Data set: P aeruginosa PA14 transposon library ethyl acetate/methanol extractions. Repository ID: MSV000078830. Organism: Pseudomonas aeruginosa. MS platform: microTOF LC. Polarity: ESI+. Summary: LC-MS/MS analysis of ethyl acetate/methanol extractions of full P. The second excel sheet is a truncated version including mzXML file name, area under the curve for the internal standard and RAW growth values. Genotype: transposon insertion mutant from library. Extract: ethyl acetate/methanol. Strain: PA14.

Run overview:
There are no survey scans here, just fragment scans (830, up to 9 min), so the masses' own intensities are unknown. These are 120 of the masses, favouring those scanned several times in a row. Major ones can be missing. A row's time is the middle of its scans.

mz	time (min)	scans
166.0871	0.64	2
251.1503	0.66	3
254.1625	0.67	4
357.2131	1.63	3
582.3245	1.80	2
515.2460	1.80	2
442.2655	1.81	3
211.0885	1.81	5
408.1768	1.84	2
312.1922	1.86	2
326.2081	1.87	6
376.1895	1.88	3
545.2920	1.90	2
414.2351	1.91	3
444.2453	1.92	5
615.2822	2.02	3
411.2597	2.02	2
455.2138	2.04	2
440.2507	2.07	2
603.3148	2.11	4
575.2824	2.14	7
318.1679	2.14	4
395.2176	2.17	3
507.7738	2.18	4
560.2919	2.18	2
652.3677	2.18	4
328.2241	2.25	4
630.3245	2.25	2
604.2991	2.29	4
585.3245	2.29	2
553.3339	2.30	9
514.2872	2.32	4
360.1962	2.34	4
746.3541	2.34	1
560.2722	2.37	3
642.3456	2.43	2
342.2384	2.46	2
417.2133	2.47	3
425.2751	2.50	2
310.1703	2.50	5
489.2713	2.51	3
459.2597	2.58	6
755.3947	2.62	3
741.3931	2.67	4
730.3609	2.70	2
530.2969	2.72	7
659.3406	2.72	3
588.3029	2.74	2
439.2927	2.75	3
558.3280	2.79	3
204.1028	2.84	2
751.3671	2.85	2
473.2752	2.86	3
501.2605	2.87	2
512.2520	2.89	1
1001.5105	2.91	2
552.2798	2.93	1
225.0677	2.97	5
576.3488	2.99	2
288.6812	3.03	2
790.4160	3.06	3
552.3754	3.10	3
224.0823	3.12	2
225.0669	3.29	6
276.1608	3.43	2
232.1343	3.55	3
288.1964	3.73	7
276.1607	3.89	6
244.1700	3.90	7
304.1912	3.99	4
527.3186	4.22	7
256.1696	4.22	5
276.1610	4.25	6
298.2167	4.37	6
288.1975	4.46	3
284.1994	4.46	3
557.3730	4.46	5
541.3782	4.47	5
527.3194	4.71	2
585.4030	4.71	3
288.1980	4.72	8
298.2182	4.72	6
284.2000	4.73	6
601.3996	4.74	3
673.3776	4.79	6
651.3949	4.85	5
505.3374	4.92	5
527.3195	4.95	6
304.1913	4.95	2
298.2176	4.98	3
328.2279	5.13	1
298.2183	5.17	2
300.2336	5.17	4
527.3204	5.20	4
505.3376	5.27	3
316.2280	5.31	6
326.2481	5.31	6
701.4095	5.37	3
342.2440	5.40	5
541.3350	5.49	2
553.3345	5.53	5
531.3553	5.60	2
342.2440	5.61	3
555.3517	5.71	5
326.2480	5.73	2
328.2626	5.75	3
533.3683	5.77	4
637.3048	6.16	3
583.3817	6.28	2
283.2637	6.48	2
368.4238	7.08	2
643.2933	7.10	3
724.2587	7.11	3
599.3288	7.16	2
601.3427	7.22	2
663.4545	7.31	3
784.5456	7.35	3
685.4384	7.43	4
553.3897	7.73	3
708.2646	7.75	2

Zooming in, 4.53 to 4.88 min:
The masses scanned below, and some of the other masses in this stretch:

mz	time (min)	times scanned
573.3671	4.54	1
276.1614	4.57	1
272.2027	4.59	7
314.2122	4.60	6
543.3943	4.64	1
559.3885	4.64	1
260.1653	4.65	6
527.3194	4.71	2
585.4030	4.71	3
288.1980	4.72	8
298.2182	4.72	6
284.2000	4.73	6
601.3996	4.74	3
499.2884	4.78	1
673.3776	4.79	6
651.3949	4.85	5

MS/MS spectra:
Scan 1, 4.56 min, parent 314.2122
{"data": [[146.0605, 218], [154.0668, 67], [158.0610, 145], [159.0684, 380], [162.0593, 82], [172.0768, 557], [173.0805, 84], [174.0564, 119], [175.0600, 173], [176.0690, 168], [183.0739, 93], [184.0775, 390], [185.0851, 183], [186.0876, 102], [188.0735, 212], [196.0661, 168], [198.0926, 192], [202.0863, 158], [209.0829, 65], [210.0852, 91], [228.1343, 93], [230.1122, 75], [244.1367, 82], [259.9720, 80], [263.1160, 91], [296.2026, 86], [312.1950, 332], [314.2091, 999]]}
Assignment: Losses from the precursor: H2O to 296.2026. Fragments: 198.0926 C13H12NO+, 184.0775 C12H10NO+, 172.0768 C11H10NO+, 146.0605 C9H8NO+. Likely formula C20H27NO2 ([M+H]+, ion C20H28NO2+). (p = 0.74). Likely class: Quinolines and derivatives.
Structure candidates for C20H27NO2 [M+H]+, most likely first: 2-((Z)-undec-4'-enyl)-4-hydroxyquinoline N-oxide, CCCCCCC=CCCCc1cc(O)c2ccccc2[n+]1[O-], p=10%; 1-hydroxy-2-[(Z)-undec-4-enyl]quinolin-4-one, CCCCCCC=CCCCc1cc(=O)c2ccccc2n1O, p=10%; 1-methoxy-3-methyl-2-[(E)-non-2-enyl]quinolin-4-one, CCCCCCC=CCc1c(C)c(=O)c2ccccc2n1OC, p=6%; not listed, p=74%

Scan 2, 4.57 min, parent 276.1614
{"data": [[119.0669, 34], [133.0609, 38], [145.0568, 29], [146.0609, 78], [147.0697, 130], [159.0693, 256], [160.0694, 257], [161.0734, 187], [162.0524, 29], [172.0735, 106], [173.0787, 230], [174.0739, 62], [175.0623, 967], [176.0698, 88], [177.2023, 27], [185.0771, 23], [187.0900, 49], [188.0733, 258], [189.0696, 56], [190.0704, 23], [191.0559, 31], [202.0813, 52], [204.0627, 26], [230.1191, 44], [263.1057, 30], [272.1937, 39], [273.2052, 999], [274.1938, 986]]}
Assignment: Peaks explained: 230.1191 C14H16NO2+, 176.0698 C10H10NO2+, 146.0609 C9H8NO+. Ion formula probably C16H22NO3+. Some main peaks are unassigned, so the spectrum may be mixed.

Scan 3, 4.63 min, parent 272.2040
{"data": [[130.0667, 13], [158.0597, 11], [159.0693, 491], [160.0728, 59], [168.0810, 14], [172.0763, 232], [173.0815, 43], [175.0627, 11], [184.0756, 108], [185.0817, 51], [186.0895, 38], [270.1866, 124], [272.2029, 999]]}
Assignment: Assigned product ions: 186.0895 C12H12NO+, 172.0763 C11H10NO+. Likely 2-Nonylquinolin-4(1h)-One, CCCCCCCCCc1cc(=O)c2ccccc2[nH]1 or a close isomer (C18H25NO, [M+H]+). (p = 0.83). Likely class: Quinolines and derivatives.
Structure candidates for C18H25NO [M+H]+, most likely first: 2-Nonylquinolin-4(1h)-One, CCCCCCCCCc1cc(=O)c2ccccc2[nH]1, p=33%; 3-methyl-2-octyl-1H-quinolin-4-one, CCCCCCCCc1[nH]c2ccccc2c(=O)c1C, p=4%; not listed, p=63%

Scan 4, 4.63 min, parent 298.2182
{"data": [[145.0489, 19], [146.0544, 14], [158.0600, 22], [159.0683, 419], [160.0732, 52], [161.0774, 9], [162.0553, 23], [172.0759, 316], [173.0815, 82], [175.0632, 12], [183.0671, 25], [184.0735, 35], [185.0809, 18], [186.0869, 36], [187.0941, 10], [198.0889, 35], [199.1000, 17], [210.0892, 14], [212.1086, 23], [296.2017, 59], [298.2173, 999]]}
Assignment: Peaks explained: 212.1086 C14H14NO+, 172.0759 C11H10NO+, 158.0600 C10H8NO+. Tentatively CCCCCCCCC=CCc1cc(=O)c2ccccc2[nH]1 or a related isomer (C20H27NO, [M+H]+). (p = 0.52)

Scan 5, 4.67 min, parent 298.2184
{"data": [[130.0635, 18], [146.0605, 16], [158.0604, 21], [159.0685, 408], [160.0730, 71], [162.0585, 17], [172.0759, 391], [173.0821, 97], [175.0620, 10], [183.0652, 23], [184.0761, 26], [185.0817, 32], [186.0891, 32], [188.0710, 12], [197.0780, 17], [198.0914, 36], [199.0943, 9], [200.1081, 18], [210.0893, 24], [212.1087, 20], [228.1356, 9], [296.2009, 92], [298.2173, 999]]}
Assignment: Assigned product ions: 198.0914 C13H12NO+, 186.0891 C12H12NO+, 172.0759 C11H10NO+. Tentatively CCCCCCCCC=CCc1cc(=O)c2ccccc2[nH]1 or a related isomer (C20H27NO, [M+H]+). (p = 0.52) Likely class: Quinolines and derivatives.

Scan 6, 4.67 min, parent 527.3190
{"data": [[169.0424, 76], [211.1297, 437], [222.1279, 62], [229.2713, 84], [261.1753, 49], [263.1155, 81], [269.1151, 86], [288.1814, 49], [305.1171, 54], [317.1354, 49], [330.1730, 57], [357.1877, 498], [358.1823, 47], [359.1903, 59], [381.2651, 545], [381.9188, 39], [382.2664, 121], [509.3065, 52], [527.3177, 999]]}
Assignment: Assigned product ions: 509.3065 C26H46NaO8+, 305.1171 C11H22NaO8+, 263.1155 C11H19O7+, 211.1297 C10H20NaO3+. Likely Rha-C10-C10, CCCCCCCC(CC(=O)O)OC(=O)CC(CCCCCCC)OC1OC(C)C(O)C(O)C1O or a close isomer (C26H48O9, [M+Na]+). (p = 0.77) Likely class: Fatty Acyls.

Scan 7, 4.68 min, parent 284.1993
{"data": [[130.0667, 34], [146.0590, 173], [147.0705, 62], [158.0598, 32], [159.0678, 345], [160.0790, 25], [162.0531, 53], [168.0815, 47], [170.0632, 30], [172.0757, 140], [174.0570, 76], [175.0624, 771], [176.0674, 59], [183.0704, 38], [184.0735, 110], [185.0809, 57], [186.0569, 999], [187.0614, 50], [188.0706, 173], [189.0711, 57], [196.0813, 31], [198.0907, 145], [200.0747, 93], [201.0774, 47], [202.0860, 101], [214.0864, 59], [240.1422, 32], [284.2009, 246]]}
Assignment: Probably not a sample metabolite as such: calcium adduct ion, CaC13H30N3O+. (p = 0.91)

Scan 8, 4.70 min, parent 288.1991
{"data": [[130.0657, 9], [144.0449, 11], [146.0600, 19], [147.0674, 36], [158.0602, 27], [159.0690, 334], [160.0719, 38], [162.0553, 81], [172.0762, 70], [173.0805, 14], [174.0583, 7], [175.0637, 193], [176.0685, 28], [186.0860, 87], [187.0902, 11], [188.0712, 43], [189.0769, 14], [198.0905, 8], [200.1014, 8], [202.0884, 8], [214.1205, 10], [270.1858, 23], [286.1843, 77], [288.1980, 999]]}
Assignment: Ion formula probably C18H26NO2+. A better scan would help confirm this. (p = 0.61)

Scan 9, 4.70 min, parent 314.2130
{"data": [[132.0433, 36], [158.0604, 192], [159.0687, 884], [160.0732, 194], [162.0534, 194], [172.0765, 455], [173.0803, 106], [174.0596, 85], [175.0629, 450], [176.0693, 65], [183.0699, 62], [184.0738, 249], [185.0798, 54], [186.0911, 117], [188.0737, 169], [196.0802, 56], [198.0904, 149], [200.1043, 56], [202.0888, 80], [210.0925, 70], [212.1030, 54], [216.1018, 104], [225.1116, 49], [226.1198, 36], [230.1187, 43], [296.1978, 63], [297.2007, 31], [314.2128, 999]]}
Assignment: Assigned product ions: 172.0765 C11H10NO+, 162.0534 C9H8NO2+. Likely formula C20H27NO2 ([M+H]+, ion C20H28NO2+). (p = 0.76)

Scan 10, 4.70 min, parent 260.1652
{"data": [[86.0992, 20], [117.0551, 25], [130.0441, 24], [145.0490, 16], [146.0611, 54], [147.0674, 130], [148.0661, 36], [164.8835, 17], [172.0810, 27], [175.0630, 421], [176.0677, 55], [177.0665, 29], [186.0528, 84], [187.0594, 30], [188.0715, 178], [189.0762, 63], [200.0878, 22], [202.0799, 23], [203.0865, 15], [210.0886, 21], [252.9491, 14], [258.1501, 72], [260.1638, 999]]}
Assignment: Assigned product ions: 188.0715 C11H10NO2+, 146.0611 C9H8NO+. Likely formula C16H21NO2 ([M+H]+, ion C16H22NO2+). (p = 0.77).
Structure candidates for C16H21NO2 [M+H]+, most likely first: 2-heptyl-3-hydroxy-4(1H)-Quinolone, CCCCCCCc1nc2ccccc2c(O)c1O, p=38%; not listed, p=62%

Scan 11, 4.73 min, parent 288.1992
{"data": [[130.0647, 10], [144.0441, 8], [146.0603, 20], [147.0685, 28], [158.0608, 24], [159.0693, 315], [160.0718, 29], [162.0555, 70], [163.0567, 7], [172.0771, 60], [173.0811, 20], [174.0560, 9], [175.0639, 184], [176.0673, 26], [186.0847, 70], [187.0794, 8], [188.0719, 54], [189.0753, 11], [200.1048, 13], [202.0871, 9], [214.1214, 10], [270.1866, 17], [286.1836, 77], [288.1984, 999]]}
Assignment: Ion formula probably C18H26NO2+. A better scan would help confirm this. (p = 0.78)

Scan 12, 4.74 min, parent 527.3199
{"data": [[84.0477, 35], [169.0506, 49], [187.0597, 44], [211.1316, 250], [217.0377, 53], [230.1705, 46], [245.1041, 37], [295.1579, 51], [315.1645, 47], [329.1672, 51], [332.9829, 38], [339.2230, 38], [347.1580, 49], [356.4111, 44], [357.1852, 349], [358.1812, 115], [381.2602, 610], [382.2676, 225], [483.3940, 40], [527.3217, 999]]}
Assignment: Losses from the precursor: C6H10O4 to 381.2602. Likely Rha-C10-C10, CCCCCCCC(CC(=O)O)OC(=O)CC(CCCCCCC)OC1OC(C)C(O)C(O)C1O or a close isomer (C26H48O9, [M+Na]+). (p = 0.77) Likely class: Fatty Acyls.

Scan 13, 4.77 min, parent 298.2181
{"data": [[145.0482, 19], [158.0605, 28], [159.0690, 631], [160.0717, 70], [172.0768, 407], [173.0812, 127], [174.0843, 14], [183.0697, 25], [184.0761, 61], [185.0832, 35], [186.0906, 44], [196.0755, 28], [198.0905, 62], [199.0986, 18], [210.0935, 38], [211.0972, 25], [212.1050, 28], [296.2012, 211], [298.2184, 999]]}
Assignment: Assigned product ions: 198.0905 C13H12NO+, 184.0761 C12H10NO+, 172.0768 C11H10NO+. Tentatively CCCCCCCCC=CCc1cc(=O)c2ccccc2[nH]1 or a related isomer (C20H27NO, [M+H]+). (p = 0.52) Likely class: Quinolines and derivatives.

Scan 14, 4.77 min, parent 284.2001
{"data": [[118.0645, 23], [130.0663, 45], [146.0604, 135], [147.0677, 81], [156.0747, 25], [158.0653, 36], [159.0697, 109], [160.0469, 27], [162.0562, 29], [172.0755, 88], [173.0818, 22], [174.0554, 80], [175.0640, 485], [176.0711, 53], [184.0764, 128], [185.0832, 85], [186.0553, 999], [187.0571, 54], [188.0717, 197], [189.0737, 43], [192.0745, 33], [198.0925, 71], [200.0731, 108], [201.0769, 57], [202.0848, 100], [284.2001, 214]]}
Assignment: Probably not a sample metabolite as such: calcium adduct ion, CaC13H30N3O+. (p = 0.91)

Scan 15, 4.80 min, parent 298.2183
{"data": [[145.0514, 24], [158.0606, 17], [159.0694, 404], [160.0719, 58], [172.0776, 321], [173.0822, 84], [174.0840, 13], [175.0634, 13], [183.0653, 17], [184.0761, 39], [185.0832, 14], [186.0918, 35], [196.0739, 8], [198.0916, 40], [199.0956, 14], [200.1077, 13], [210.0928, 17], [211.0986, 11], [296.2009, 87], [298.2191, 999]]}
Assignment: Assigned product ions: 198.0916 C13H12NO+, 186.0918 C12H12NO+, 184.0761 C12H10NO+, 172.0776 C11H10NO+, 158.0606 C10H8NO+. Tentatively CCCCCCCCC=CCc1cc(=O)c2ccccc2[nH]1 or a related isomer (C20H27NO, [M+H]+). (p = 0.52) Likely class: Quinolines and derivatives.

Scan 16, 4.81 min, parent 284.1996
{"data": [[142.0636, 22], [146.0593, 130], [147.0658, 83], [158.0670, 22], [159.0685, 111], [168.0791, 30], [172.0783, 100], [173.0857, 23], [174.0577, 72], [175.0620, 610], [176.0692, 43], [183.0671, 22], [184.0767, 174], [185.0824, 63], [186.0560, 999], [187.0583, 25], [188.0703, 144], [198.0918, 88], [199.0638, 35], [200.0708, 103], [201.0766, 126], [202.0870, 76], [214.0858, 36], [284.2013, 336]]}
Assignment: Probably not a sample metabolite as such: calcium adduct ion, CaC13H30N3O+. (p = 0.91)

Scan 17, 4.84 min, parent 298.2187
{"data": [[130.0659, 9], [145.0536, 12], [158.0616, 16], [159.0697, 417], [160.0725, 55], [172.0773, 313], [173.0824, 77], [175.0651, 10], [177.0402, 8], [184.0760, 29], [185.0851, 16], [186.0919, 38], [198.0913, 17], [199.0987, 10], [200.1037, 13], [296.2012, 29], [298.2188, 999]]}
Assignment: Peaks explained: 186.0919 C12H12NO+, 172.0773 C11H10NO+. Tentatively CCCCCCCCC=CCc1cc(=O)c2ccccc2[nH]1 or a related isomer (C20H27NO, [M+H]+). (p = 0.53) Likely class: Quinolines and derivatives.

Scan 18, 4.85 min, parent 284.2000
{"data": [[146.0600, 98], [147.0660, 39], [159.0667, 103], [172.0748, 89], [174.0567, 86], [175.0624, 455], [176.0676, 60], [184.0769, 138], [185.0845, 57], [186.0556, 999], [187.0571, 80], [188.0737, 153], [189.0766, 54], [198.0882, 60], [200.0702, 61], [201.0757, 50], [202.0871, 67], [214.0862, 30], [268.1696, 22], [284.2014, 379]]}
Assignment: Probably not a sample metabolite as such: calcium adduct ion, CaC13H30N3O+. (p = 0.91)

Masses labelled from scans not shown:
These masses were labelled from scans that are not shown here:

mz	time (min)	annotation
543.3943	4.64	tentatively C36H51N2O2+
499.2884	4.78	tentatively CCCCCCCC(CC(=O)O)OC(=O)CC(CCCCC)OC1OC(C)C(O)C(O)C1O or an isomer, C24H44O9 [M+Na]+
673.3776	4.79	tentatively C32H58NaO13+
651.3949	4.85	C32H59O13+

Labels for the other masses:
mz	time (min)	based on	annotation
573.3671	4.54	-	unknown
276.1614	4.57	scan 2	tentatively C16H22NO3+ (the spectrum may be mixed)
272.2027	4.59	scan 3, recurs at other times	likely 2-Nonylquinolin-4(1h)-One or an isomer, C18H25NO [M+H]+ (perhaps background, or a peak's tail)
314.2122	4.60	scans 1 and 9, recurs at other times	probably C20H27NO2 [M+H]+ (perhaps background, or a peak's tail)
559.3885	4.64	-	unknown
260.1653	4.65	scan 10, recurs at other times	probably C16H21NO2 [M+H]+ (perhaps background, or a peak's tail)
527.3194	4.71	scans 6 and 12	likely Rha-C10-C10 or an isomer, C26H48O9 [M+Na]+
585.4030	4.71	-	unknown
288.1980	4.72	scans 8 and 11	tentatively C18H26NO2+
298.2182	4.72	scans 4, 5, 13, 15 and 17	tentatively CCCCCCCCC=CCc1cc(=O)c2ccccc2[nH]1 or an isomer, C20H27NO [M+H]+
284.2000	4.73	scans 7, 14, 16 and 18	probably a calcium adduct ion
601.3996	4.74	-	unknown